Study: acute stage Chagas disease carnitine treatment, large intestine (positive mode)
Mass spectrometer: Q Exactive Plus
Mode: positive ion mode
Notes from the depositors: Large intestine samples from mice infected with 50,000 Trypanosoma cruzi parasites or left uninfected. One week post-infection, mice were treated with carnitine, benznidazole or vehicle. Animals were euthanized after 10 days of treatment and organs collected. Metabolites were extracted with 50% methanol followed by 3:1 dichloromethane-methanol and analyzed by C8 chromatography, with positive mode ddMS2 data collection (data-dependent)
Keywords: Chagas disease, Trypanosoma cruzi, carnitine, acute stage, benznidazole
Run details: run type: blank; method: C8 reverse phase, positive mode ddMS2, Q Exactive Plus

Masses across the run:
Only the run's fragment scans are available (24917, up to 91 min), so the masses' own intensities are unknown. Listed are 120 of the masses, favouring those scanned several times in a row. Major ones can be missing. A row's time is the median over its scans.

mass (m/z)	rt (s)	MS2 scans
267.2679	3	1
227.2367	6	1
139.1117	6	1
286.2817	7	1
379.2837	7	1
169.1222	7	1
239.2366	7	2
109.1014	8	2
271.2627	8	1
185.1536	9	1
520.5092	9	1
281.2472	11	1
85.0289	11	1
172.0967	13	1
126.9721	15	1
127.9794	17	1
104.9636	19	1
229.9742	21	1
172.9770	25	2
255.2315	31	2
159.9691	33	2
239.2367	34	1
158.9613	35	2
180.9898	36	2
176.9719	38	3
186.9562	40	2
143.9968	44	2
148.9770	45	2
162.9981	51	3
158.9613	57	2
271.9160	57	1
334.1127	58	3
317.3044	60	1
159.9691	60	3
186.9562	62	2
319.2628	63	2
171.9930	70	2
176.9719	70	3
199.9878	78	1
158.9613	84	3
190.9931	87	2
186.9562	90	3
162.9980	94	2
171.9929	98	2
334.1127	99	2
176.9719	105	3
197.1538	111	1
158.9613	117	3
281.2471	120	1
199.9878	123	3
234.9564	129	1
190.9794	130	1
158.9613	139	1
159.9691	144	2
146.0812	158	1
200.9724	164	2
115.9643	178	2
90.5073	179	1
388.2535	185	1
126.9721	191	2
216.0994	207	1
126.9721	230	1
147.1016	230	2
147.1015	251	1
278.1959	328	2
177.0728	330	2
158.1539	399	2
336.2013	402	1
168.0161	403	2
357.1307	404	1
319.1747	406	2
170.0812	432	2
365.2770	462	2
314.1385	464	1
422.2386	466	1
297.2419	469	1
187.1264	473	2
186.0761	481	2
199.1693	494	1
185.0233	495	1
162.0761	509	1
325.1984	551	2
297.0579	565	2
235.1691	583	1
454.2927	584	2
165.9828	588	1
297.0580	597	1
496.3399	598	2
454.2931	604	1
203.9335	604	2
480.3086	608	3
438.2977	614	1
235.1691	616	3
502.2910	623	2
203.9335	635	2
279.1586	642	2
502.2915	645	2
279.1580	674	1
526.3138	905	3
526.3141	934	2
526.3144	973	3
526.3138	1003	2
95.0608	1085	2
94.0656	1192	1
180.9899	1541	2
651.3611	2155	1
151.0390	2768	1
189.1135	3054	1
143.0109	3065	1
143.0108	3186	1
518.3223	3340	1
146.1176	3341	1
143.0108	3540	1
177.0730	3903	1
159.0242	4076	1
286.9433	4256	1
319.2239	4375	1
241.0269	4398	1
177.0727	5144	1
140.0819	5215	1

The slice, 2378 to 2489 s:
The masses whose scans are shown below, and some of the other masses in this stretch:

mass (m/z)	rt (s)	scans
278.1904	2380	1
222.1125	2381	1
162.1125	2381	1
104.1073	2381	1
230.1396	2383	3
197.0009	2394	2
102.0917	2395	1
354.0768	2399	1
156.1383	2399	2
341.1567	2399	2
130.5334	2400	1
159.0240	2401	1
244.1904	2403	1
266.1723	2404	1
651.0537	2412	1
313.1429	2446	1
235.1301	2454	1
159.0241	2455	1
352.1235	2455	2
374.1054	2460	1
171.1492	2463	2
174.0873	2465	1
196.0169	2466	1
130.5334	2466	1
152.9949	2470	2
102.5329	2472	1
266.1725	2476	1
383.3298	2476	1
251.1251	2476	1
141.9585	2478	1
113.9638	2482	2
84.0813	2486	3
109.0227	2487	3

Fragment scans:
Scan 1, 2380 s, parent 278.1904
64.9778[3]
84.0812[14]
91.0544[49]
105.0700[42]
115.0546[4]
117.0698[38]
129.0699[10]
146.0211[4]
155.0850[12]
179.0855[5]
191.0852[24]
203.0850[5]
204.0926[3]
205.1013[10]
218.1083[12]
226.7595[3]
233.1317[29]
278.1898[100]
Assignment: Assigned product ions: 233.1317 C18H17+, 117.0698 C9H9+, 105.0700 C8H9+, 91.0544 C7H7+. Ion formula C20H24N+; adduct and structure open. (p = 1.00) Likely class: Dibenzocycloheptenes.

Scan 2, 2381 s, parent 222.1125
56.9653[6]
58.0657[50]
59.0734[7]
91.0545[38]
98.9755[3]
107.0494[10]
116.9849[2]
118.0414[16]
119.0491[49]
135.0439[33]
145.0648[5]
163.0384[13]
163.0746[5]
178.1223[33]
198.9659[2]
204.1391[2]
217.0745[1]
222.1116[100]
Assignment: Assigned product ions: 119.0491 C8H7O+, 58.0657 C3H8N+. Ion formula C12H16NO3+; adduct and structure open. (p = 1.00)

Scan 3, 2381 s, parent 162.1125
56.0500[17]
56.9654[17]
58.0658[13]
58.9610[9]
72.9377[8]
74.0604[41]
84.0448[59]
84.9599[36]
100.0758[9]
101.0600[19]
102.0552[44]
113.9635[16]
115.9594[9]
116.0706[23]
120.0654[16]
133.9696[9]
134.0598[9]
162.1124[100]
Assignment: Ion formula C7H16NO3+; adduct and structure open. (p = 0.99) Likely class: Carboxylic acids and derivatives.

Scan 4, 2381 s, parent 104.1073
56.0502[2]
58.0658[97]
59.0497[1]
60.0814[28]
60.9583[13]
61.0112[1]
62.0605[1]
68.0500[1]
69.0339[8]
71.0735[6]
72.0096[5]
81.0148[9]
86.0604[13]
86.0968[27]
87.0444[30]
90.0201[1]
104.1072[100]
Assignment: Ion formula C5H14NO+; adduct and structure open. (p = 0.98) Likely class: Organonitrogen compounds.

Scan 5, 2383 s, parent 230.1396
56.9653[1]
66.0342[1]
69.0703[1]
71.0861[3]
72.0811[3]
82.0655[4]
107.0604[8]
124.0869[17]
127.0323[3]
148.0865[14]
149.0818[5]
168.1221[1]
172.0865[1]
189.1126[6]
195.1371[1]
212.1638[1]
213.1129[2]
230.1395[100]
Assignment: Peaks explained: 148.0865 C8H10N3+, 124.0869 C6H10N3+. Ion formula C12H16N5+; adduct and structure open. (p = 0.99) Likely class: Diazines.

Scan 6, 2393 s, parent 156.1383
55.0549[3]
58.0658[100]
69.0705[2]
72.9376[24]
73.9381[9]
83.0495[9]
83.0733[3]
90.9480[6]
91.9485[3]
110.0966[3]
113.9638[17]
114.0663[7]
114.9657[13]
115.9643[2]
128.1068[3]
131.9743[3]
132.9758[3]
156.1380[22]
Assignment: Peaks explained: 83.0495 C5H7O+, 58.0658 C3H8N+. Likely Triacetonamine, CC1(C)CC(=O)CC(C)(C)N1 (C9H17NO, [M+H]+). (p = 0.88). Likely class: Piperidines.
Possible structures for C9H17NO [M+H]+ (probability):
- Triacetonamine, CC1(C)CC(=O)CC(C)(C)N1 0.88
- something else 0.12

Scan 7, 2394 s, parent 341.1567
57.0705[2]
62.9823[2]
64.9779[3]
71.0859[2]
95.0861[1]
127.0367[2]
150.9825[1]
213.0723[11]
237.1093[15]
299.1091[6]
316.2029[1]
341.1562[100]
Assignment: Mass differences fit C3H6 to 299.1091. Peaks explained: 237.1093 C11H18NaO4+, 127.0367 C4H8NaO3+, 95.0861 C7H11+, 71.0859 C5H11+, 57.0705 C4H9+. C15H26NaO7+; most likely C15H26O7 as [M+Na]+. No structure assigned.

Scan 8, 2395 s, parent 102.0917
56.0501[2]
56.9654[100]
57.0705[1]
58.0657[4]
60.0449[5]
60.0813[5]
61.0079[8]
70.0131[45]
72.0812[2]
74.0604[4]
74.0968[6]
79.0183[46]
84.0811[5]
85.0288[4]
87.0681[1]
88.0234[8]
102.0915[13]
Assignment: Small ions: 74.0968 C4H12N+, 60.0813 C3H10N+, 60.0449 C2H6NO+.

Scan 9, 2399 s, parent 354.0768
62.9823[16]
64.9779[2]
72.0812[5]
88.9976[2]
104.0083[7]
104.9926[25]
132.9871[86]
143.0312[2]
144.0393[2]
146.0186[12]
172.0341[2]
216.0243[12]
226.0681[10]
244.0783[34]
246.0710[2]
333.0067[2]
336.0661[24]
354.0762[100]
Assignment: Mass differences fit H2O to 336.0661. Small ions: 72.0812 C4H10N+.

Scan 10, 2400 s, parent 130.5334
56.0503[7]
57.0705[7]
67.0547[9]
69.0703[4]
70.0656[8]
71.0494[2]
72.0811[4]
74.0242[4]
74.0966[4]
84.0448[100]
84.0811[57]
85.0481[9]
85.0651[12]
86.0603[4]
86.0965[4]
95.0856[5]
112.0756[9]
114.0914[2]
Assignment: Unknown.

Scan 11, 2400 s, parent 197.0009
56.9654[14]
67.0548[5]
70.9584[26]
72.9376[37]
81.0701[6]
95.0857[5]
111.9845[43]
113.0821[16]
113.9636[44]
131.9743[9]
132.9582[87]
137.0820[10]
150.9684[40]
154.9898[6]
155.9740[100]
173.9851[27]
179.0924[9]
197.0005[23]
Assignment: Reads as inorganic or metal-containing ion. (p = 0.80)

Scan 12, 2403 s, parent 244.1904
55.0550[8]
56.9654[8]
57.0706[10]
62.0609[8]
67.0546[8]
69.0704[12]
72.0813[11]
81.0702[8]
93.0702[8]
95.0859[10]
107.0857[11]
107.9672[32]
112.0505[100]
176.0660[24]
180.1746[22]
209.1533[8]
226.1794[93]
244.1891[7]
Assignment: Mass differences fit H2O to 226.1794, CH2O2 + H2O to 180.1746. Ion formula C13H26NO3+; adduct and structure open. (p = 1.00)

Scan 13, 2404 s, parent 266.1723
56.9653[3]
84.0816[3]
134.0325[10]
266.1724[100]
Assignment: Ion formula C13H25NNaO3+; adduct and structure open. Another ion of the same compound would help confirm this.

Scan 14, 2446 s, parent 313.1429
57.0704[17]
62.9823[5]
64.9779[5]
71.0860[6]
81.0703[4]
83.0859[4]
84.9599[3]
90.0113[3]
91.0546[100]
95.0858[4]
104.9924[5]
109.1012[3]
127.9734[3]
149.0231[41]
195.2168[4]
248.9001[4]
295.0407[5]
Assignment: Fragment formulas: 149.0231 C8H5O3+, 91.0546 C7H7+, 57.0704 C4H9+. Ion formula C19H21O4+; adduct and structure open. (p = 1.00) Likely class: Benzene and substituted derivatives.

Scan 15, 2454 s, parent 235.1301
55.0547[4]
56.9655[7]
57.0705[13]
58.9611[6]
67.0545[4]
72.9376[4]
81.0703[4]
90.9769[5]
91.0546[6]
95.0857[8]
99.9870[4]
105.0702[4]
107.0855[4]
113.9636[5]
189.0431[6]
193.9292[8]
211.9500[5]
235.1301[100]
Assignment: Small ions: 107.0855 C8H11+, 95.0857 C7H11+, 81.0703 C6H9+, 67.0545 C5H7+, 55.0547 C4H7+.

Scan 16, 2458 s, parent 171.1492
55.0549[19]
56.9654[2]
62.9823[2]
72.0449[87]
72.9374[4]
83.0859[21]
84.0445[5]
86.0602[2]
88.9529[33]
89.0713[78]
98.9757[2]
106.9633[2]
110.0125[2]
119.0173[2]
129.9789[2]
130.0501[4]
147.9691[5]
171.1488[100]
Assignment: Assigned product ions: 89.0713 C3H9N2O+, 72.0449 C3H6NO+. [M+H]+ of C9H18N2O; best candidate, uncertain: 3-Cyclohexyl-1,1-dimethylurea, CN(C)C(=O)NC1CCCCC1. (p = 0.56).
Possible structures for C9H18N2O [M+H]+ (probability):
- 3-Cyclohexyl-1,1-dimethylurea, CN(C)C(=O)NC1CCCCC1 0.56
- something else 0.44

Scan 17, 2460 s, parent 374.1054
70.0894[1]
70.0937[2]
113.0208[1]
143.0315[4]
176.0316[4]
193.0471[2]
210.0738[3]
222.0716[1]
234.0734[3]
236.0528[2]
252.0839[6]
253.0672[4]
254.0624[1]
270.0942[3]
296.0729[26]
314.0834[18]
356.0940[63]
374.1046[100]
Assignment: Fragments: 252.0839 C10H15NNaO5+, 210.0738 C8H13NNaO4+, 176.0316 C7H7NNaO3+, 143.0315 C4H8NaO4+. C13H21NNaO10+; most likely C13H21NO10 as [M+Na]+. No structure assigned.

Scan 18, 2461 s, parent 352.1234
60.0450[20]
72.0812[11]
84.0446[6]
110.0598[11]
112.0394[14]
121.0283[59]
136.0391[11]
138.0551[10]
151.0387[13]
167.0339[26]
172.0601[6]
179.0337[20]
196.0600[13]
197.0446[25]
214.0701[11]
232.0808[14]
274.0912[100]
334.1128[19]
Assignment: Mass differences fit H2O to 334.1128. Assigned ions: 179.0337 C9H7O4+, 167.0339 C8H7O4+, 121.0283 C7H5O2+, 60.0450 C2H6NO+. C13H22NO10+; most likely C13H21NO10 as [M+H]+. No structure assigned. (p = 0.95). Likely class: Organooxygen compounds.
Possible structures for C13H21NO10 [M+H]+ (probability):
- N-Acetyl-9-O-acetylneuraminic acid, CC(=O)NC1C(O)CC(O)(C(=O)O)OC1C(O)C(O)COC(C)=O 0.28
- CC(=O)NC1C(OC(C)=O)CC(O)(C(=O)O)OC1C(O)C(O)CO 0.12
- 7-O-Acetyl-N-acetylneuraminic acid, CC(=O)NC1C(O)CC(O)(C(=O)O)OC1C(OC(C)=O)C(O)CO 0.07
- CC(=O)NC1C(O)CC(OC(C)=O)(C(=O)O)OC1C(O)C(O)CO 0.04
- CC(=O)N(C(C)=O)C1C(O)CC(O)(C(=O)O)OC1C(O)C(O)CO 0.03
- something else 0.46

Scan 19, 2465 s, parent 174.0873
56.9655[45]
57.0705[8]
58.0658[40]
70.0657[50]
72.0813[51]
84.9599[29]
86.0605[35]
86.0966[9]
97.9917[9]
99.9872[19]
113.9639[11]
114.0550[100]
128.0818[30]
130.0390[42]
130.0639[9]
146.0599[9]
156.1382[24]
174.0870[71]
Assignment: Mass differences fit CH2O2 to 128.0818. Ion formula probably C6H12N3O3+. The call may need more than this one scan. (p = 0.75).
Possible structures for C6H11N3O3 [M+H]+ (probability):
- 2-oxoarginine, N=C(N)NCCCC(=O)C(=O)O 0.16
- 5-(hydrazinylmethylideneamino)-2-oxopentanoic acid, NN=CNCCCC(=O)C(=O)O 0.04
- something else 0.80

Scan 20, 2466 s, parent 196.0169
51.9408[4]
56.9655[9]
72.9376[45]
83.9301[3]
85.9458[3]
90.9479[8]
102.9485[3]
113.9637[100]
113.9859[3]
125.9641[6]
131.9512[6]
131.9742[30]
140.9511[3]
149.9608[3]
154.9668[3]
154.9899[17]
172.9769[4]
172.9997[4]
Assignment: Reads as inorganic or metal-containing ion. (p = 0.80)

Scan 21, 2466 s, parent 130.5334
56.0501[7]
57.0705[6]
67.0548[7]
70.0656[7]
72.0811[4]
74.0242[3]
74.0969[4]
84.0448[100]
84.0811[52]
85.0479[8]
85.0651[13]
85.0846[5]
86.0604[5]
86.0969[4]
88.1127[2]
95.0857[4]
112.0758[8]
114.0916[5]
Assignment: No annotation.

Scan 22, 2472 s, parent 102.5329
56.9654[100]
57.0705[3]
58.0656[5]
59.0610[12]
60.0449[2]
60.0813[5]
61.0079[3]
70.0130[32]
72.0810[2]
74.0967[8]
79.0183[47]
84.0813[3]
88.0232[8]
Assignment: Unassigned.

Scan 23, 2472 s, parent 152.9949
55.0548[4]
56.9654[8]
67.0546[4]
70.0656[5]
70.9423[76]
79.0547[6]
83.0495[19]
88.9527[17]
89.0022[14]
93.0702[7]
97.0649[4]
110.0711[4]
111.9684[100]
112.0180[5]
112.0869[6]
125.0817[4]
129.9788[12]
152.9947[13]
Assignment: Reads as inorganic or metal-containing ion. This scan alone may not settle the call. (p = 0.78)

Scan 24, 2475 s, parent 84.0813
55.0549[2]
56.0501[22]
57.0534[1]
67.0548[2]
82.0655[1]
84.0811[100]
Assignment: Mass differences fit C2H4 to 56.0501. Small ions: 67.0548 C5H7+.

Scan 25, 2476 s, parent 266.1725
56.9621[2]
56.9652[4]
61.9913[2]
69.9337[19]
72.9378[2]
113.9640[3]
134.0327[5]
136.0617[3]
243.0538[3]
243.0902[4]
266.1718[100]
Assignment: Ion formula C13H25NNaO3+; adduct and structure open. Another ion of the same compound would help confirm this.

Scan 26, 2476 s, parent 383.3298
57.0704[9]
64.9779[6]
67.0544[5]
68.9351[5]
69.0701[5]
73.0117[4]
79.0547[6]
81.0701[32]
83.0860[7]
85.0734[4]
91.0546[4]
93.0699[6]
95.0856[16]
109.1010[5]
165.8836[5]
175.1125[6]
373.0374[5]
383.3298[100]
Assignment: Ion formula probably C27H43O+. The call may need more than this one scan. (p = 0.68).
Possible structures for C27H42O [M+H]+ (probability):
- 3,5-cholestadien-7-one, CC(C)CCCC(C)C1CCC2C3C(=O)C=C4C=CCCC4(C)C3CCC12C 0.20
- CC(C)CCCC(C)C1CCC2C3C=CC4CC(=O)C=CC4(C)C3CCC12C 0.06
- something else 0.74

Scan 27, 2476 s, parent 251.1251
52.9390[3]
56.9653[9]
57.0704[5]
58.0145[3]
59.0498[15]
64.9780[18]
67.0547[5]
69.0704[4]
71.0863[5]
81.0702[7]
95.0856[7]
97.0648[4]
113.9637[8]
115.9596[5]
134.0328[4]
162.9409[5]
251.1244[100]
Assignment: Ion formula probably C12H20NaO4+. The call may need more than this one scan.

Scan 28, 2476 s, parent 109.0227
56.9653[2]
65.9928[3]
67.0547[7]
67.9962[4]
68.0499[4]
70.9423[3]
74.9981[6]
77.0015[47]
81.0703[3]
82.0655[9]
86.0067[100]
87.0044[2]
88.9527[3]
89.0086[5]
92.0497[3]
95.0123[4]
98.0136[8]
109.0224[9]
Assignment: No confident match or formula.

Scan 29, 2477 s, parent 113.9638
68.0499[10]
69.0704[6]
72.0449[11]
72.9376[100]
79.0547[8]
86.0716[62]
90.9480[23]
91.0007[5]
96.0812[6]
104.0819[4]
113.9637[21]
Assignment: Probably not a sample metabolite as such: iron adduct ion, FeC2H4NO+. (p = 0.97)

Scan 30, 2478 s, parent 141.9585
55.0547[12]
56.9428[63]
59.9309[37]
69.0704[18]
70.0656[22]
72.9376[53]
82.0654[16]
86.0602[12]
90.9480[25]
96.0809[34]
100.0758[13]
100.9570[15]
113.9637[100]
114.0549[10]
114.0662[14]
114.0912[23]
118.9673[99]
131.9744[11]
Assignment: Reads as inorganic or metal-containing ion. (p = 0.80)

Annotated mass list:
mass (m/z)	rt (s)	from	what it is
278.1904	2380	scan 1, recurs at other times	C20H24N+ (perhaps background, or a peak's tail)
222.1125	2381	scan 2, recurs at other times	C12H16NO3+ (perhaps background, or a peak's tail)
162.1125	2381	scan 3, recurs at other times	C7H16NO3+ (perhaps background, or a peak's tail)
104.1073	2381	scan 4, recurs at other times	C5H14NO+ (perhaps background, or a peak's tail)
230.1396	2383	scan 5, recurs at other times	C12H16N5+ (perhaps background, or a peak's tail)
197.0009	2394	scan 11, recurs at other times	probably an inorganic or metal-containing ion (perhaps background, or a peak's tail)
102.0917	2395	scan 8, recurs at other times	unlabelled (perhaps background, or a peak's tail)
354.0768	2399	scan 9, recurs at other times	unlabelled (perhaps background, or a peak's tail)
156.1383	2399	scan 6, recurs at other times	likely Triacetonamine, C9H17NO [M+H]+, usually a lab contaminant (perhaps background, or a peak's tail)
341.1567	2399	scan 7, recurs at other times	probably C15H26O7 [M+Na]+ (perhaps background, or a peak's tail)
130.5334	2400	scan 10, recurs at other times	unlabelled (perhaps background, or a peak's tail)
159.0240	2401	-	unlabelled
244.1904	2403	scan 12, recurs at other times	C13H26NO3+ (perhaps background, or a peak's tail)
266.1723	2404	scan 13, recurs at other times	probably C13H25NNaO3+ (perhaps background, or a peak's tail)
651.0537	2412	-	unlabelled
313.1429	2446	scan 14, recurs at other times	C19H21O4+ (perhaps background, or a peak's tail)
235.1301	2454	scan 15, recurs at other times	unlabelled (perhaps background, or a peak's tail)
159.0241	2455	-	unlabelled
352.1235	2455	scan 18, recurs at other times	probably C13H21NO10 [M+H]+ (perhaps background, or a peak's tail)
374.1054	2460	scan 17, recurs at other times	probably C13H21NO10 [M+Na]+ (perhaps background, or a peak's tail)
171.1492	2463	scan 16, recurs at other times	tentatively 3-Cyclohexyl-1,1-dimethylurea, C9H18N2O [M+H]+ (perhaps background, or a peak's tail)
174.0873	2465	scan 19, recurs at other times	tentatively C6H12N3O3+ (perhaps background, or a peak's tail)
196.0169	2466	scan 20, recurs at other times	probably an inorganic or metal-containing ion (perhaps background, or a peak's tail)
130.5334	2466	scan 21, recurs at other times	unlabelled (perhaps background, or a peak's tail)
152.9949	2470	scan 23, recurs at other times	probably an inorganic or metal-containing ion (perhaps background, or a peak's tail)
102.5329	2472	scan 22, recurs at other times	unlabelled (perhaps background, or a peak's tail)
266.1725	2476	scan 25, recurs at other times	probably C13H25NNaO3+ (perhaps background, or a peak's tail)
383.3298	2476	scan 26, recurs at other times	tentatively C27H43O+ (perhaps background, or a peak's tail)
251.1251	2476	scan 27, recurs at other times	tentatively C12H20NaO4+ (perhaps background, or a peak's tail)
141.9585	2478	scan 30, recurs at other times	probably an inorganic or metal-containing ion (perhaps background, or a peak's tail)
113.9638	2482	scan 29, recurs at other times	probably an iron adduct ion (perhaps background, or a peak's tail)
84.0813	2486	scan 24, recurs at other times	unlabelled (perhaps background, or a peak's tail)
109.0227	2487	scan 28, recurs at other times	unlabelled (perhaps background, or a peak's tail)